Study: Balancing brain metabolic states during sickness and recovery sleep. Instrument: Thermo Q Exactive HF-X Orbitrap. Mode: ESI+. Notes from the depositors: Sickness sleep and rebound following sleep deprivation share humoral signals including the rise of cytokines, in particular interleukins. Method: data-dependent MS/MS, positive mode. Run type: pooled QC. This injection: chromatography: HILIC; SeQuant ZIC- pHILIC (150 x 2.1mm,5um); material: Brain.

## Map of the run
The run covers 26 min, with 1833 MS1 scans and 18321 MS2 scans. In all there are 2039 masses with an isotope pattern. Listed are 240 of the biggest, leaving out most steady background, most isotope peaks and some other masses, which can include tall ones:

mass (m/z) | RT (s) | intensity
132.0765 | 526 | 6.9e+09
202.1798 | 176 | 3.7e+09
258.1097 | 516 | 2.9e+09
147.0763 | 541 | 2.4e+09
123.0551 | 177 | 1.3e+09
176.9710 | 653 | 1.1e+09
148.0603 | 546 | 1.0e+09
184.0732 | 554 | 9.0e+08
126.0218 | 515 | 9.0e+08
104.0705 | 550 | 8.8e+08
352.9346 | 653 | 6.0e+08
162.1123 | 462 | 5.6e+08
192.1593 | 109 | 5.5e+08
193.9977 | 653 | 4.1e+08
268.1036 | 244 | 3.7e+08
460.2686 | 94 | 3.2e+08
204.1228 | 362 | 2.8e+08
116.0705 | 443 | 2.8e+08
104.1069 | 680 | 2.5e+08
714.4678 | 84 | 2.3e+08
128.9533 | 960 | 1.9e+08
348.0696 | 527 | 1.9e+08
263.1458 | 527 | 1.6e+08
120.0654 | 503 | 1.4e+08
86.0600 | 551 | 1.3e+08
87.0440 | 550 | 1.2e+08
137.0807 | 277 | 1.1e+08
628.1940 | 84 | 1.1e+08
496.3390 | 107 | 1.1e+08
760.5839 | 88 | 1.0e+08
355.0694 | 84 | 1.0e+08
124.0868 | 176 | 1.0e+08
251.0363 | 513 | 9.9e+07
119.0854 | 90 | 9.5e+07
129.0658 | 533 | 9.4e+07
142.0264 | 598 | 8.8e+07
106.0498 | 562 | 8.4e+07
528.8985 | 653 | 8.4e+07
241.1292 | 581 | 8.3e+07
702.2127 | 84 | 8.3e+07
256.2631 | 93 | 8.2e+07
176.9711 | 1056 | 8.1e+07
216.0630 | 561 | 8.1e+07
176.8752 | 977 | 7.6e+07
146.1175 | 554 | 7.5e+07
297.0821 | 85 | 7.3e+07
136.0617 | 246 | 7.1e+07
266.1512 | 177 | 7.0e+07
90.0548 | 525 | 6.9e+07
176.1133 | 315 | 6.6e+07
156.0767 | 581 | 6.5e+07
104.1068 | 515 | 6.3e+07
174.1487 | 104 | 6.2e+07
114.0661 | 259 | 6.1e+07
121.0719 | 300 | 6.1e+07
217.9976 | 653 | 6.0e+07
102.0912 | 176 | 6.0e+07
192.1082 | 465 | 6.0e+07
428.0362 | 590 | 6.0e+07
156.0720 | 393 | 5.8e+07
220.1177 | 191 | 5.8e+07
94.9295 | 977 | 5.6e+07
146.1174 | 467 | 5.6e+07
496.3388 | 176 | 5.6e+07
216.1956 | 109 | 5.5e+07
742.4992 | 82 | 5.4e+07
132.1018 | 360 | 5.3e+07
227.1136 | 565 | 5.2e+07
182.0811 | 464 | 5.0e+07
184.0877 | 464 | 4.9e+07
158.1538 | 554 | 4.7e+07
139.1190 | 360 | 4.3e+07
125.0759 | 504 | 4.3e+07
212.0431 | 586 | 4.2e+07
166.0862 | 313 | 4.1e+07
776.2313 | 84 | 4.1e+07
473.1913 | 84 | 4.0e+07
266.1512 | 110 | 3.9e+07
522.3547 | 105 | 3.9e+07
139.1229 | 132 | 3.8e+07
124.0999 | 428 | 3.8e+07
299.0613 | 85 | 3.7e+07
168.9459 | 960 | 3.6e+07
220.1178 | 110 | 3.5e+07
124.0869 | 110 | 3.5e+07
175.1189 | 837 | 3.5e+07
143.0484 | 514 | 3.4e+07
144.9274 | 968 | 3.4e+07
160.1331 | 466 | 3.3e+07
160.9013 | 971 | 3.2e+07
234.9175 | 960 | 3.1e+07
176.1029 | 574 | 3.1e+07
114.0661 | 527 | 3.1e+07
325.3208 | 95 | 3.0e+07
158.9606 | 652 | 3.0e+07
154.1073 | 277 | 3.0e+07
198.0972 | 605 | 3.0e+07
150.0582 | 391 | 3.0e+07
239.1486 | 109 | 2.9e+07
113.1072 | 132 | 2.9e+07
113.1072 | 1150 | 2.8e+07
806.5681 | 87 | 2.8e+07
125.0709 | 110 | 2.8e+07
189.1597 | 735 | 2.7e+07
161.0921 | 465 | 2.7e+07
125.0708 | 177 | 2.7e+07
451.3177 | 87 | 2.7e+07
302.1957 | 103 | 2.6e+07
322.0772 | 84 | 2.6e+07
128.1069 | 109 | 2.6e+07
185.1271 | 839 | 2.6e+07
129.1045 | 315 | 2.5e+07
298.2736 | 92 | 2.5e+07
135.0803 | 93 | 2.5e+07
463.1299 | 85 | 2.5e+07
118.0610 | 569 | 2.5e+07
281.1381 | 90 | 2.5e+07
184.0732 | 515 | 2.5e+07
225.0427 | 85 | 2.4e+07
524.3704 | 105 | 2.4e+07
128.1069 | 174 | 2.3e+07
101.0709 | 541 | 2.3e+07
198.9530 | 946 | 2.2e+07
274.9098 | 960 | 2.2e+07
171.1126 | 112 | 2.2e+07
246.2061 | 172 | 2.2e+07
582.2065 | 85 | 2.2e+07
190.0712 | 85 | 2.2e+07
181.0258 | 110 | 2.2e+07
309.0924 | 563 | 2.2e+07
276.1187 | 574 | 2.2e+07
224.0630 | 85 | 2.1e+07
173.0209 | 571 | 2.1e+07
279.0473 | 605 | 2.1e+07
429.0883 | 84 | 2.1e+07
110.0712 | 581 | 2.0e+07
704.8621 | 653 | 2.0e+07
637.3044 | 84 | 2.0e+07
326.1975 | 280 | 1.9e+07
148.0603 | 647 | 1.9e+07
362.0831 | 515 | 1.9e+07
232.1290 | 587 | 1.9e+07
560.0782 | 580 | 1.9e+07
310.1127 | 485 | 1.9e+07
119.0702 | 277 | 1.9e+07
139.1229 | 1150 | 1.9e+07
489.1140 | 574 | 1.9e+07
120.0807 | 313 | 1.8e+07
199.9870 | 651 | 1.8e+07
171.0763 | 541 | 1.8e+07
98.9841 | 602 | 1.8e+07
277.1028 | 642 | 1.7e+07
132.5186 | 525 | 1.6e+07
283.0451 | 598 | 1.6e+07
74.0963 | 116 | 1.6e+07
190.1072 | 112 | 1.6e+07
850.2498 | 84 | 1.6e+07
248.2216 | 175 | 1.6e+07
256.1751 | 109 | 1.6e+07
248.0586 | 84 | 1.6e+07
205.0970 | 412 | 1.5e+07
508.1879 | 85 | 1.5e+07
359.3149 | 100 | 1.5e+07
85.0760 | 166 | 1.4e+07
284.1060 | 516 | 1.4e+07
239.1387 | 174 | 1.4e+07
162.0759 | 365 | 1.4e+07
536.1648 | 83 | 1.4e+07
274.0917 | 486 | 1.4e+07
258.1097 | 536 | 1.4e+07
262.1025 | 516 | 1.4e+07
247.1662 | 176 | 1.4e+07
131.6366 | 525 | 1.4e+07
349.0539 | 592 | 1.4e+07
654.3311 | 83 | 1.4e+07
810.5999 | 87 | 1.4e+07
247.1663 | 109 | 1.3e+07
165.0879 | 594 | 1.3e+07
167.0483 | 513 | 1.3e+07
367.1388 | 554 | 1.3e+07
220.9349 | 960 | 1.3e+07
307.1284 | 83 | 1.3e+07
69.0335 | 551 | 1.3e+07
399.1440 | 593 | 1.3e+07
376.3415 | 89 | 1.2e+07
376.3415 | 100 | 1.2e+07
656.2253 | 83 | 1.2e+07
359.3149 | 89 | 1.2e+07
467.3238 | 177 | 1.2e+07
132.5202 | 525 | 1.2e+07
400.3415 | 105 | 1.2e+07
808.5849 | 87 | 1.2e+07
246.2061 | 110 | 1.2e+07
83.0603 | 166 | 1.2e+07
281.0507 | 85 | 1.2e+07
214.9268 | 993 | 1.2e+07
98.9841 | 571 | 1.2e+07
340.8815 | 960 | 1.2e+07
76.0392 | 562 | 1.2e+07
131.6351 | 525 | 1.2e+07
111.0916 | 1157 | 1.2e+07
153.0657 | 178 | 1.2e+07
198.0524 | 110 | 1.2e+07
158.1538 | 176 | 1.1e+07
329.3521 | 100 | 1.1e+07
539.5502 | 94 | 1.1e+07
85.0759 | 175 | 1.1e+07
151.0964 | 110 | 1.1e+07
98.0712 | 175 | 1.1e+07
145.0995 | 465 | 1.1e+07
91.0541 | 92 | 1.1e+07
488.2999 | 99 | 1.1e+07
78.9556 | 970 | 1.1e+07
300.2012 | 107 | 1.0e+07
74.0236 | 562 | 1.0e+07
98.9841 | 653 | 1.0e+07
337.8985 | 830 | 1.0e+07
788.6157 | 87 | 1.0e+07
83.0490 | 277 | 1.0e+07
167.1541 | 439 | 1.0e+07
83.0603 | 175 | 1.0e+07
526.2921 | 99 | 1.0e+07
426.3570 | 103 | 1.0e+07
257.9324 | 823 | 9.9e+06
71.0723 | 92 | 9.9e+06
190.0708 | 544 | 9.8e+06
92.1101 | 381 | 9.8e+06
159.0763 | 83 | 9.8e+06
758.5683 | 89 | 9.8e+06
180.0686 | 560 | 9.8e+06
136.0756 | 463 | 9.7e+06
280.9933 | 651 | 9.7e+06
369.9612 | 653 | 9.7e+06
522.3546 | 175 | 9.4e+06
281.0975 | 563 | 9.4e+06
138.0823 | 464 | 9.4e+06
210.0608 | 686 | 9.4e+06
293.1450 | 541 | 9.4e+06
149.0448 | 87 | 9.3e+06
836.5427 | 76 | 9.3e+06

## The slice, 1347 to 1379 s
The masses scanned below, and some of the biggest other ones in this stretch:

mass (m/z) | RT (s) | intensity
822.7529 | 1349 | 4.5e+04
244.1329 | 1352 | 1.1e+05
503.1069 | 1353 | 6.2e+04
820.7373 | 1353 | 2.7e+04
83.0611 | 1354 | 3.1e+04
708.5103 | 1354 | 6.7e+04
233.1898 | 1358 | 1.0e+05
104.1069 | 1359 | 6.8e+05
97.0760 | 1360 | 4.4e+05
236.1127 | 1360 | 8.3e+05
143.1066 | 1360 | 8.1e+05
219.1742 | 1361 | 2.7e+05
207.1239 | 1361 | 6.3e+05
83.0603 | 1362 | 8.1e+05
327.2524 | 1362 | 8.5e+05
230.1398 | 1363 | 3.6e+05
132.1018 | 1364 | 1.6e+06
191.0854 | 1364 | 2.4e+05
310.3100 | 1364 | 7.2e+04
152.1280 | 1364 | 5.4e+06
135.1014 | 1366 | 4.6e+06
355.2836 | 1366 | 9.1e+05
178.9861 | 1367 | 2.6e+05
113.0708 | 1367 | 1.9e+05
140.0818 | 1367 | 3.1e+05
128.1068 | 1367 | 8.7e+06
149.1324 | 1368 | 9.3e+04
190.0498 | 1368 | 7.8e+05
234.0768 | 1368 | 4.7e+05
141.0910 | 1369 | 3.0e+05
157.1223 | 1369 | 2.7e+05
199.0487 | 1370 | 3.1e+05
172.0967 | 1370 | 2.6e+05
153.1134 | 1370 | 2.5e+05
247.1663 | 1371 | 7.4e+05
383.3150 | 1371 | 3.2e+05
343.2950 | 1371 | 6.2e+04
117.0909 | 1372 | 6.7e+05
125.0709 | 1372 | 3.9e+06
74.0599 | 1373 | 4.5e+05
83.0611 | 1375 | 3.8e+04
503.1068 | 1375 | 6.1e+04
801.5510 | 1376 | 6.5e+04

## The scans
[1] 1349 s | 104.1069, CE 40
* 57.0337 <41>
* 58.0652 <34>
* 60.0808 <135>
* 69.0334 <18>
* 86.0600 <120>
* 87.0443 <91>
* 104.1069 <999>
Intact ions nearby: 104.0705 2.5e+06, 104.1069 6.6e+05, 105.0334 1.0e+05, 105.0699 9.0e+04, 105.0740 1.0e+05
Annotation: [M]+ of C5H14NO; best candidate, uncertain: Choline, C[N+](C)(C)CCO. The spectrum may be mixed.

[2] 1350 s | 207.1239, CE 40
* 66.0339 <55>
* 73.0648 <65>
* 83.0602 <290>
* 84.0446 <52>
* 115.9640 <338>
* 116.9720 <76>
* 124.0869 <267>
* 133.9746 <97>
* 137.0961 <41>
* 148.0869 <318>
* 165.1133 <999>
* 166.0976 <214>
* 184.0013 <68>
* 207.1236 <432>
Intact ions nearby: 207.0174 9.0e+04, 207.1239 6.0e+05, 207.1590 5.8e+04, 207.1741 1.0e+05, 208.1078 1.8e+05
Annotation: Ion formula C10H15N4O+; adduct and structure open.
Annotated peaks: 66.0339: C4H4N+ | 73.0648: C4H9O+ | 83.0602: C4H7N2+ | 84.0446: C4H6NO+ | 124.0869: C6H10N3+ loss of C4H5NO | 148.0869: C8H10N3+ loss of C2H5NO | 165.1133: C8H13N4+ loss of C2H2O | 166.0976: C8H12N3O+ loss of C2H3N | 207.1236: C10H15N4O+ (precursor)

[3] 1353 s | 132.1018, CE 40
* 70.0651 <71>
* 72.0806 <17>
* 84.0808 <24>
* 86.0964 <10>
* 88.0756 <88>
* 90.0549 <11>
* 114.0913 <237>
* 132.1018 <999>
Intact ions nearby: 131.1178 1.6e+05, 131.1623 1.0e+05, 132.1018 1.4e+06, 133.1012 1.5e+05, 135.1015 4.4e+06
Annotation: Level 3: C6H13NO2 | [M+H]+ | 4-(2-Hydroxyethyl)morpholine or isomer | OCCN1CCOCC1.
Annotated peaks: 70.0651: C4H8N+ loss of C2H6O2 | 84.0808: C5H10N+ loss of CH4O2 | 86.0964: C5H12N+ loss of CH2O2 | 88.0756: C4H10NO+ loss of C2H4O | 114.0913: C6H12NO+ loss of H2O | 132.1018: C6H14NO2+ (precursor)

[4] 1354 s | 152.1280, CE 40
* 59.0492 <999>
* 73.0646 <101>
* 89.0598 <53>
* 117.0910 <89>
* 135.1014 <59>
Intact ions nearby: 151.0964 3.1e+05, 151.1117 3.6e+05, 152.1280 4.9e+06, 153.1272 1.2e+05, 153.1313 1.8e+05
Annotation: Ion C6H18NO3+, likely [M+NH4]+ of C6H14O3; structure open. Likely class: Organooxygen compounds.
Annotated peaks: 59.0492: C3H7O+ | 73.0646: C4H9O+ | 89.0598: C4H9O2+ | 117.0910: C6H13O2+ loss of H2O + NH3 | 135.1014: C6H15O3+ loss of NH3

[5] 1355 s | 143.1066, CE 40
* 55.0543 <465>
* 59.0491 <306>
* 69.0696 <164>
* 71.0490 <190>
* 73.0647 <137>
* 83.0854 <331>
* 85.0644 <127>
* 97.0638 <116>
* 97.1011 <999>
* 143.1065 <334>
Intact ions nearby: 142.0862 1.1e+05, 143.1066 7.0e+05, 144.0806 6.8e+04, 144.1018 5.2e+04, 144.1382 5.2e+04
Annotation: Ion C8H15O2+, likely [M+H]+ of C8H14O2; structure open.
Annotated peaks: 55.0543: C4H7+ loss of C4H8O2 | 59.0491: C3H7O+ loss of C5H8O | 69.0696: C5H9+ loss of C3H6O2 | 71.0490: C4H7O+ loss of C4H8O | 73.0647: C4H9O+ loss of C4H6O | 83.0854: C6H11+ loss of C2H4O2 | 85.0644: C5H9O+ loss of C3H6O | 97.0638: C6H9O+ loss of C2H6O | 97.1011: C7H13+ loss of CH2O2 | 143.1065: C8H15O2+ (precursor)

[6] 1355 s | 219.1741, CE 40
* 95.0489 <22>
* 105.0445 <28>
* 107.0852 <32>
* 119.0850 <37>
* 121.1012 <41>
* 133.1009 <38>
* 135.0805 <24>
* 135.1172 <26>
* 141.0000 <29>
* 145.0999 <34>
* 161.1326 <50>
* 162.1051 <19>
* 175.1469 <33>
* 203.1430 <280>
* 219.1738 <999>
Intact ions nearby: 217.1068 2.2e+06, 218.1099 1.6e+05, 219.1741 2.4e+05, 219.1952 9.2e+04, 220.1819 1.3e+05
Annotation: Ion formula C15H23O+; adduct and structure open.
Annotated peaks: 95.0489: C6H7O+ | 107.0852: C8H11+ | 119.0850: C9H11+ | 121.1012: C9H13+ loss of C6H10O | 133.1009: C10H13+ loss of C5H10O | 135.0805: C9H11O+ loss of C6H12 | 135.1172: C10H15+ loss of C5H8O | 161.1326: C12H17+ loss of C3H6O | 203.1430: C14H19O+ loss of CH4 | 219.1738: C15H23O+ (precursor)

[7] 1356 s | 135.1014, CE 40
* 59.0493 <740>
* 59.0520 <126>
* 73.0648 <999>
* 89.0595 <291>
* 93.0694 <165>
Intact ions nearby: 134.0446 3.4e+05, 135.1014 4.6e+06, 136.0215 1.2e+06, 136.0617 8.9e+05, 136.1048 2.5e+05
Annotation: Ion C6H15O3+, likely [M+H]+ of C6H14O3; structure open. Likely class: Organooxygen compounds.
Annotated peaks: 59.0493: C3H7O+ loss of C3H8O2 | 73.0648: C4H9O+ loss of C2H6O2 | 89.0595: C4H9O2+ loss of C2H6O
Ranked candidates for C6H14O3 [M+H]+: Diglyme, COCCOCCOC: 0.49 | 1,2,6-Hexanetriol, OCCCCC(O)CO: 0.05 | 2-(2-Ethoxyethoxy)ethanol, CCOCCOCCO: 0.05 | other: 0.41

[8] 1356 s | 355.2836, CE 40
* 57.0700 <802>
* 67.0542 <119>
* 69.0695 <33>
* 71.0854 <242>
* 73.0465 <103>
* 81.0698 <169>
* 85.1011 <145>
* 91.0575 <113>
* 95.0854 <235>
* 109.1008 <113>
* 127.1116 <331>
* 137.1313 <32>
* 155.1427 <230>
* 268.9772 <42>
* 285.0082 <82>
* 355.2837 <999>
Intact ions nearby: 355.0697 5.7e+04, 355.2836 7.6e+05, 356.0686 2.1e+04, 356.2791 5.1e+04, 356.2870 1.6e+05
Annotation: Ion formula C21H39O4+; adduct and structure open. Possibly formed in the source.
Annotated peaks: 57.0700: C4H9+ | 67.0542: C5H7+ | 69.0695: C5H9+ | 71.0854: C5H11+ | 81.0698: C6H9+ | 85.1011: C6H13+ | 95.0854: C7H11+ | 109.1008: C8H13+ | 127.1116: C8H15O+ | 155.1427: C10H19O+ | 355.2837: C21H39O4+ (precursor)

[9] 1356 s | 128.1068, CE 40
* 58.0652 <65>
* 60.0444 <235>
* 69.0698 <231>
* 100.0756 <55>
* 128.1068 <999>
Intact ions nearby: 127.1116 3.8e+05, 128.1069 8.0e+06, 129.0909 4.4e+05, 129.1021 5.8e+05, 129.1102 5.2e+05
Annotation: Ion formula C7H14NO+; adduct and structure open.
Annotated peaks: 58.0652: C3H8N+ loss of C4H6O | 60.0444: C2H6NO+ loss of C5H8 | 69.0698: C5H9+ loss of C2H5NO | 100.0756: C5H10NO+ loss of C2H4 | 128.1068: C7H14NO+ (precursor)
Ranked candidates for C7H13NO [M+H]+: N-cyclopentylacetamide, CC(=O)NC1CCCC1: 0.17 | 2,4,4-trimethyl-5,6-dihydro-1,3-oxazine, CC1=NC(C)(C)CCO1: 0.04 | other: 0.79

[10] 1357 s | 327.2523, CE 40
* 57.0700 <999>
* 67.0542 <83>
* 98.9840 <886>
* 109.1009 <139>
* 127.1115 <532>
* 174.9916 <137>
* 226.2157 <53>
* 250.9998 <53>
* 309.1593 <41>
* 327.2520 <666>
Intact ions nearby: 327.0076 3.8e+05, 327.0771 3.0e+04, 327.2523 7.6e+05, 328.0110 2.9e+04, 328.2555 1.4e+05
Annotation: Ion formula C19H35O4+; adduct and structure open. Possibly formed in the source.
Annotated peaks: 57.0700: C4H9+ | 67.0542: C5H7+ | 109.1009: C8H13+ | 127.1115: C8H15O+ | 327.2520: C19H35O4+ (precursor)

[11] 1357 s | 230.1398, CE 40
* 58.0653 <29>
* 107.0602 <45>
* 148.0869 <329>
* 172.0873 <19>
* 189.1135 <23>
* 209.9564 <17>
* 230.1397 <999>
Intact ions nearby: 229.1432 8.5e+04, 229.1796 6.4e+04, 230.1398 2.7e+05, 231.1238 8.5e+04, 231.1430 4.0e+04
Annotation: Ion formula C12H16N5+; adduct and structure open. Likely class: Diazines.
Annotated peaks: 58.0653: C3H8N+ | 107.0602: C6H7N2+ | 148.0869: C8H10N3+ loss of C4H6N2 | 172.0873: C10H10N3+ loss of C2H6N2 | 189.1135: C10H13N4+ loss of C2H3N | 230.1397: C12H16N5+ (precursor)

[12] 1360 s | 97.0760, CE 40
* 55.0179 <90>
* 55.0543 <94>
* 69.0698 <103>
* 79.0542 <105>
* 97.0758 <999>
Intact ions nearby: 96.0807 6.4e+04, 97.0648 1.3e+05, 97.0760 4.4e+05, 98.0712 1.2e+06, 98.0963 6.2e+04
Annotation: Ion C5H9N2+, likely [M+H]+ of C5H8N2; structure open.

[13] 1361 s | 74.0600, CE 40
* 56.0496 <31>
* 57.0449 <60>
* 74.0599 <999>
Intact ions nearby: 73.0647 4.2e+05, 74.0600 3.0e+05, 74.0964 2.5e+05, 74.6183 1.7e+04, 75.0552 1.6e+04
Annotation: Ion C3H8NO+, likely [M+H]+ of C3H7NO; structure open.

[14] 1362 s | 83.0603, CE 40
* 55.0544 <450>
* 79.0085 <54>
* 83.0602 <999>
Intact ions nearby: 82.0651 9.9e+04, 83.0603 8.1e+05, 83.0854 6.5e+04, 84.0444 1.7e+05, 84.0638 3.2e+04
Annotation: Ion formula C4H7N2+; adduct and structure open. This scan alone may not settle the call.

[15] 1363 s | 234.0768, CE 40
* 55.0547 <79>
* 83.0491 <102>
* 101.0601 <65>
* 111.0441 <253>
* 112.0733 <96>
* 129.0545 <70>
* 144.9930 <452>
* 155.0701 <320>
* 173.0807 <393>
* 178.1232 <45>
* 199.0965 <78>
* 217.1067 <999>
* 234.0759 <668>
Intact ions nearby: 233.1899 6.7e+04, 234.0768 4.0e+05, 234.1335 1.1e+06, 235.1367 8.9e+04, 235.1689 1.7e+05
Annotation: Ion formula probably C7H17NNaO4S+. The spectrum may be mixed.

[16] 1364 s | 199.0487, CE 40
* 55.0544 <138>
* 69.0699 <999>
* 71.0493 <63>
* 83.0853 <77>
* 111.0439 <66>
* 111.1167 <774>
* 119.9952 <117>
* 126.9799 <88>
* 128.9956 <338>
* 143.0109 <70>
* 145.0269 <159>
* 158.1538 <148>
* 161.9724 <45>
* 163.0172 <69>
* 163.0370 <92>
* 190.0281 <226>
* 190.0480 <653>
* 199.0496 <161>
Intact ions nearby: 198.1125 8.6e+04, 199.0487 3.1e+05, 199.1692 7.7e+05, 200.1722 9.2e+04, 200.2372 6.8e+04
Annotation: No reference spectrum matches. Formula: undetermined. The spectrum may be mixed.

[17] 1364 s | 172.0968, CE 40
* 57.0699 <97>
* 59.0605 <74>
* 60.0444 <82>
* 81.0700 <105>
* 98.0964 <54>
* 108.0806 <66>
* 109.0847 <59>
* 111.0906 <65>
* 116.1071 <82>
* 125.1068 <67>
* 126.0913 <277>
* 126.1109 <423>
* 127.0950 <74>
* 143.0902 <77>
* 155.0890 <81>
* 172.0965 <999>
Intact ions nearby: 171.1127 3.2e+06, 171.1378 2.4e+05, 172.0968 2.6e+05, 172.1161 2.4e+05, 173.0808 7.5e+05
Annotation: Ion formula C8H14NO3+; adduct and structure open. The spectrum may be mixed.

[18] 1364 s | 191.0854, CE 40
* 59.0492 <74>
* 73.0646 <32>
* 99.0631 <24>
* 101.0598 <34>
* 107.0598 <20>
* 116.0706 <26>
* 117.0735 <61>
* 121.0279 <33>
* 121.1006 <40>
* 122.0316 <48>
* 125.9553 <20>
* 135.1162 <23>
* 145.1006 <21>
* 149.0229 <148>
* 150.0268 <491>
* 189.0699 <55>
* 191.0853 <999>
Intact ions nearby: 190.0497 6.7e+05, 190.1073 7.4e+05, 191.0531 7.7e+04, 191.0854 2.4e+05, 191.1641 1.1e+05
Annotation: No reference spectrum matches. Formula: undetermined. By mass alone: 116.0706 C5H10NO2+, 101.0598 C5H9O2+, 73.0646 C4H9O+, 59.0492 C3H7O+. The spectrum may be mixed.

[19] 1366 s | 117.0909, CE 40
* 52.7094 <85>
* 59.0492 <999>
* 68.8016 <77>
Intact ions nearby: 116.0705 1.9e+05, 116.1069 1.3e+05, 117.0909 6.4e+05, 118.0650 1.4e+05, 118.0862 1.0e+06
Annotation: Ion formula C6H13O2+; adduct and structure open. This scan alone may not settle the call.
Annotated peaks: 59.0492: C3H7O+ loss of C3H6O

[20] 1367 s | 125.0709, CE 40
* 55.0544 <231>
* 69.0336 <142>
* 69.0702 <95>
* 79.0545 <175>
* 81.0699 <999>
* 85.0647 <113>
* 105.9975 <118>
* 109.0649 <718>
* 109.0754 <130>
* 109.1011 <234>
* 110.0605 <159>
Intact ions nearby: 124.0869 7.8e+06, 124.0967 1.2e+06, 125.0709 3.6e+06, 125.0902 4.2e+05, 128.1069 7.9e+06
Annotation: Ion C6H9N2O+, likely [M+H]+ of C6H8N2O; structure open.

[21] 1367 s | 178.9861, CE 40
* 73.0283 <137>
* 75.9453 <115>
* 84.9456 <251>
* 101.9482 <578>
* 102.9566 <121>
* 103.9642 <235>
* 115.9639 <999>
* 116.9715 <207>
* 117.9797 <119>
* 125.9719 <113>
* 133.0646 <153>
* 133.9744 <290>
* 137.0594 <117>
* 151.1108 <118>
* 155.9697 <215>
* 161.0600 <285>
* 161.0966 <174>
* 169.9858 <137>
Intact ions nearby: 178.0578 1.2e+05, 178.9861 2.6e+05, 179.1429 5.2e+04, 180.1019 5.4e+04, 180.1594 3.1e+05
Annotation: Likely inorganic or metal-containing ion.

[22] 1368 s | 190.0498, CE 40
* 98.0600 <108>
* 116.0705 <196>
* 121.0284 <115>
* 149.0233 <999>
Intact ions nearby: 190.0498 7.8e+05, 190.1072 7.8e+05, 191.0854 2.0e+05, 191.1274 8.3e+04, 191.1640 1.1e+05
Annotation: Ion formula probably C10H8NO3+. The spectrum may be mixed.
Annotated peaks: 121.0284: C7H5O2+ loss of C3H3NO | 149.0233: C8H5O3+ loss of C2H3N

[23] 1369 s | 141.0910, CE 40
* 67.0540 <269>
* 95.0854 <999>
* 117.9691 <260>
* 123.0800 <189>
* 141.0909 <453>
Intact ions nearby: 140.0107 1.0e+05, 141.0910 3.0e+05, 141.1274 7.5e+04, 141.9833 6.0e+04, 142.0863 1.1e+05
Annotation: Ion C8H13O2+, likely [M+H]+ of C8H12O2; structure open.
Annotated peaks: 67.0540: C5H7+ loss of C3H6O2 | 95.0854: C7H11+ loss of CH2O2 | 123.0800: C8H11O+ loss of H2O | 141.0909: C8H13O2+ (precursor)

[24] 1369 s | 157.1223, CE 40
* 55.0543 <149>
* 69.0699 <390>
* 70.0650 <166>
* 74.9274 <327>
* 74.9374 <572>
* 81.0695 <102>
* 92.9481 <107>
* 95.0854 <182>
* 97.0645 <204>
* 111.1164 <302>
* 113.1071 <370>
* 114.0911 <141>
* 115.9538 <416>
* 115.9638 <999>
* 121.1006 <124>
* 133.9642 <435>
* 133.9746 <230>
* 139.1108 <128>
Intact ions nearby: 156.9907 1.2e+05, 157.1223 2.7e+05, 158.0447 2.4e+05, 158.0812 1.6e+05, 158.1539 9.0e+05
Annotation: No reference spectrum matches. Formula: undetermined. Losses from the precursor: CH2O2 to 111.1164. By mass alone: 114.0911 C6H12NO+, 113.1071 C6H13N2+, 111.1164 C8H15+, 97.0645 C6H9O+, 95.0854 C7H11+, 81.0695 C6H9+, 69.0699 C5H9+, 55.0543 C4H7+. The spectrum may be mixed.

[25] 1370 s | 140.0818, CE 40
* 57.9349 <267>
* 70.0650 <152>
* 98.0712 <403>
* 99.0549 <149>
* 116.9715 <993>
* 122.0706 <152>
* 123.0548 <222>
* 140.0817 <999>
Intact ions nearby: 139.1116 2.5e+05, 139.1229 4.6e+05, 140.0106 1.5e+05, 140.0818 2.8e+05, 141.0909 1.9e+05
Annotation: Ion C6H10N3O+, likely [M+H]+ of C6H9N3O; structure open. The spectrum may be mixed.

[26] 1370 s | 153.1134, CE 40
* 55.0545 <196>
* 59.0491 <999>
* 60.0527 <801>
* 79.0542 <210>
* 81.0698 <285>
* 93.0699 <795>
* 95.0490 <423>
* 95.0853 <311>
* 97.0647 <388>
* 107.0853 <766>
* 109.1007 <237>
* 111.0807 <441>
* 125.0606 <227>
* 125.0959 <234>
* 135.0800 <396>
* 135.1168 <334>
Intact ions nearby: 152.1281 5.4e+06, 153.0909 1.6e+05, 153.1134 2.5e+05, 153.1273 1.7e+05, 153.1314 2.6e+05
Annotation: Ion formula C7H13N4+; adduct and structure open. Another ion of the same compound would help confirm this. The spectrum may be mixed.

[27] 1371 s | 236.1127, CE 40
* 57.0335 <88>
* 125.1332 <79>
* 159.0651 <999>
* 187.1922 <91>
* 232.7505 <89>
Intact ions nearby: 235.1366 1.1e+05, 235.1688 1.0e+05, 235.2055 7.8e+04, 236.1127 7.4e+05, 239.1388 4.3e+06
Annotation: [M+NH4]+ of C9H14O6; a weak lead is triacetin, CC(=O)OCC(COC(C)=O)OC(C)=O or something close to it.
Annotated peaks: 57.0335: C3H5O+ | 159.0651: C7H11O4+ loss of C2H7NO2
Ranked candidates for C9H14O6 [M+NH4]+: triacetin, CC(=O)OCC(COC(C)=O)OC(C)=O: 0.48 | other: 0.52

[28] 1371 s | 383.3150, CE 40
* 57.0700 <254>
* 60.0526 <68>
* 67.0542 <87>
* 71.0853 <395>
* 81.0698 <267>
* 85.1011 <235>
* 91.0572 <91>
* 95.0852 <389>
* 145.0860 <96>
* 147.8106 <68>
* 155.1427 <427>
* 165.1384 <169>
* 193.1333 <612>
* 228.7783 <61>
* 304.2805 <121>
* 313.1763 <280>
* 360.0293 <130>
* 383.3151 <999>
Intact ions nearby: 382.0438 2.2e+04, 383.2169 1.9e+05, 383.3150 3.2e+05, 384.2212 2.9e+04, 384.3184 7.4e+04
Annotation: Ion formula probably C23H43O4+. Possibly formed in the source.
Annotated peaks: 57.0700: C4H9+ | 67.0542: C5H7+ | 71.0853: C5H11+ | 81.0698: C6H9+ | 85.1011: C6H13+ | 95.0852: C7H11+ | 145.0860: C7H13O3+ | 155.1427: C10H19O+ | 383.3151: C23H43O4+ (precursor)

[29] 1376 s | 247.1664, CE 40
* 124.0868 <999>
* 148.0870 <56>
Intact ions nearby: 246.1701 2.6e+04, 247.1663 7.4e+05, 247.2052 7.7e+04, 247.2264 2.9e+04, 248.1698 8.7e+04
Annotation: Ion formula probably C12H19N6+.
Annotated peaks: 124.0868: C6H10N3+ | 148.0870: C8H10N3+ loss of C4H9N3

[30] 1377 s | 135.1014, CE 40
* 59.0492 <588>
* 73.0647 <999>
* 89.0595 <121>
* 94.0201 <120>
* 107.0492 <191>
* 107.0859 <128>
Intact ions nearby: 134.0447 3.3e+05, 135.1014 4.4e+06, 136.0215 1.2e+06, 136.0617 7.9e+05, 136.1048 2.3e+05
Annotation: [M+H]+ of C6H14O3; a weak lead is 2-(2-Ethoxyethoxy)ethanol, CCOCCOCCO or something close to it. Likely class: Organooxygen compounds.
Annotated peaks: 59.0492: C3H7O+ loss of C3H8O2 | 73.0647: C4H9O+ loss of C2H6O2 | 89.0595: C4H9O2+ loss of C2H6O
Ranked candidates for C6H14O3 [M+H]+: 2-(2-Ethoxyethoxy)ethanol, CCOCCOCCO: 0.45 | other: 0.55

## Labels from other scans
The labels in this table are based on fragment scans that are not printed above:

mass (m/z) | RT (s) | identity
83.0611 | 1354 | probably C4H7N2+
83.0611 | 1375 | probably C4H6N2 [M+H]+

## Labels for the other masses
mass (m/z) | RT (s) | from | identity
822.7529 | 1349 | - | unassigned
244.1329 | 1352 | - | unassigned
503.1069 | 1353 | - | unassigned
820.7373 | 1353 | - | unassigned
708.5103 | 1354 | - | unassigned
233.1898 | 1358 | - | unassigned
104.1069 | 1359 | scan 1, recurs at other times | tentatively Choline, C5H14NO [M]+ (the spectrum may be mixed) (perhaps background, or a peak's tail)
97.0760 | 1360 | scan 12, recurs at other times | probably C5H8N2 [M+H]+ (perhaps background, or a peak's tail)
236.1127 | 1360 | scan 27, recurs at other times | tentatively triacetin or an isomer, C9H14O6 [M+NH4]+ (perhaps background, or a peak's tail)
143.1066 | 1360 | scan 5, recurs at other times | probably C8H14O2 [M+H]+ (perhaps background, or a peak's tail)
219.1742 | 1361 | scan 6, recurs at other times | C15H23O+ (perhaps background, or a peak's tail)
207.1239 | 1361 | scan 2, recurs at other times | C10H15N4O+ (perhaps background, or a peak's tail)
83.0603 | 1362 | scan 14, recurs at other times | probably C4H7N2+ (perhaps background, or a peak's tail)
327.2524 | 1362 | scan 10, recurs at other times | probably C19H35O4+ (perhaps background, or a peak's tail)
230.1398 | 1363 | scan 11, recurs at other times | C12H16N5+ (perhaps background, or a peak's tail)
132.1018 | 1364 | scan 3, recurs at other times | tentatively 4-(2-Hydroxyethyl)morpholine or an isomer, C6H13NO2 [M+H]+, usually a lab contaminant (perhaps background, or a peak's tail)
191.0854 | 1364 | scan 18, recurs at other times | unassigned (perhaps background, or a peak's tail)
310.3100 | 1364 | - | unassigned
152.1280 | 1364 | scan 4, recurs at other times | probably C6H14O3 [M+NH4]+ (perhaps background, or a peak's tail)
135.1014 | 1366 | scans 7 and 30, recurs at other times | tentatively 2-(2-Ethoxyethoxy)ethanol or an isomer, C6H14O3 [M+H]+, usually a lab contaminant (perhaps background, or a peak's tail)
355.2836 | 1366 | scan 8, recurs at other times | C21H39O4+ (perhaps background, or a peak's tail)
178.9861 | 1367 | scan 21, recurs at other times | probably an inorganic or metal-containing ion (perhaps background, or a peak's tail)
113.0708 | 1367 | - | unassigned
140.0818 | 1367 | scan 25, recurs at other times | probably C6H9N3O [M+H]+ (the spectrum may be mixed) (perhaps background, or a peak's tail)
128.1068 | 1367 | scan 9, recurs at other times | C7H14NO+ (perhaps background, or a peak's tail)
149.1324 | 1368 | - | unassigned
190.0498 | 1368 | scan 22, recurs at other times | tentatively C10H8NO3+ (the spectrum may be mixed) (perhaps background, or a peak's tail)
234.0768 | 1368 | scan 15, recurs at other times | tentatively C7H17NNaO4S+ (the spectrum may be mixed) (perhaps background, or a peak's tail)
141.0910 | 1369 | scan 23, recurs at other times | probably C8H12O2 [M+H]+ (perhaps background, or a peak's tail)
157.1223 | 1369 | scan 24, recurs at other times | unassigned (perhaps background, or a peak's tail)
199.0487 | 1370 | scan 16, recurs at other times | unassigned (perhaps background, or a peak's tail)
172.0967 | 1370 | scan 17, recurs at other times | probably C8H14NO3+ (the spectrum may be mixed) (perhaps background, or a peak's tail)
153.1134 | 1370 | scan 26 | probably C7H13N4+ (the spectrum may be mixed)
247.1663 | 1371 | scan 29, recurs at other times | tentatively C12H19N6+ (perhaps background, or a peak's tail)
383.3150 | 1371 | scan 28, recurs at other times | tentatively C23H43O4+ (perhaps background, or a peak's tail)
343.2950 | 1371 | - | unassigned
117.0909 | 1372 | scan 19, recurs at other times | probably C6H13O2+ (perhaps background, or a peak's tail)
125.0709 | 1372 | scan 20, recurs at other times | probably C6H8N2O [M+H]+ (perhaps background, or a peak's tail)
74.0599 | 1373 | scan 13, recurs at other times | probably C3H7NO [M+H]+ (perhaps background, or a peak's tail)
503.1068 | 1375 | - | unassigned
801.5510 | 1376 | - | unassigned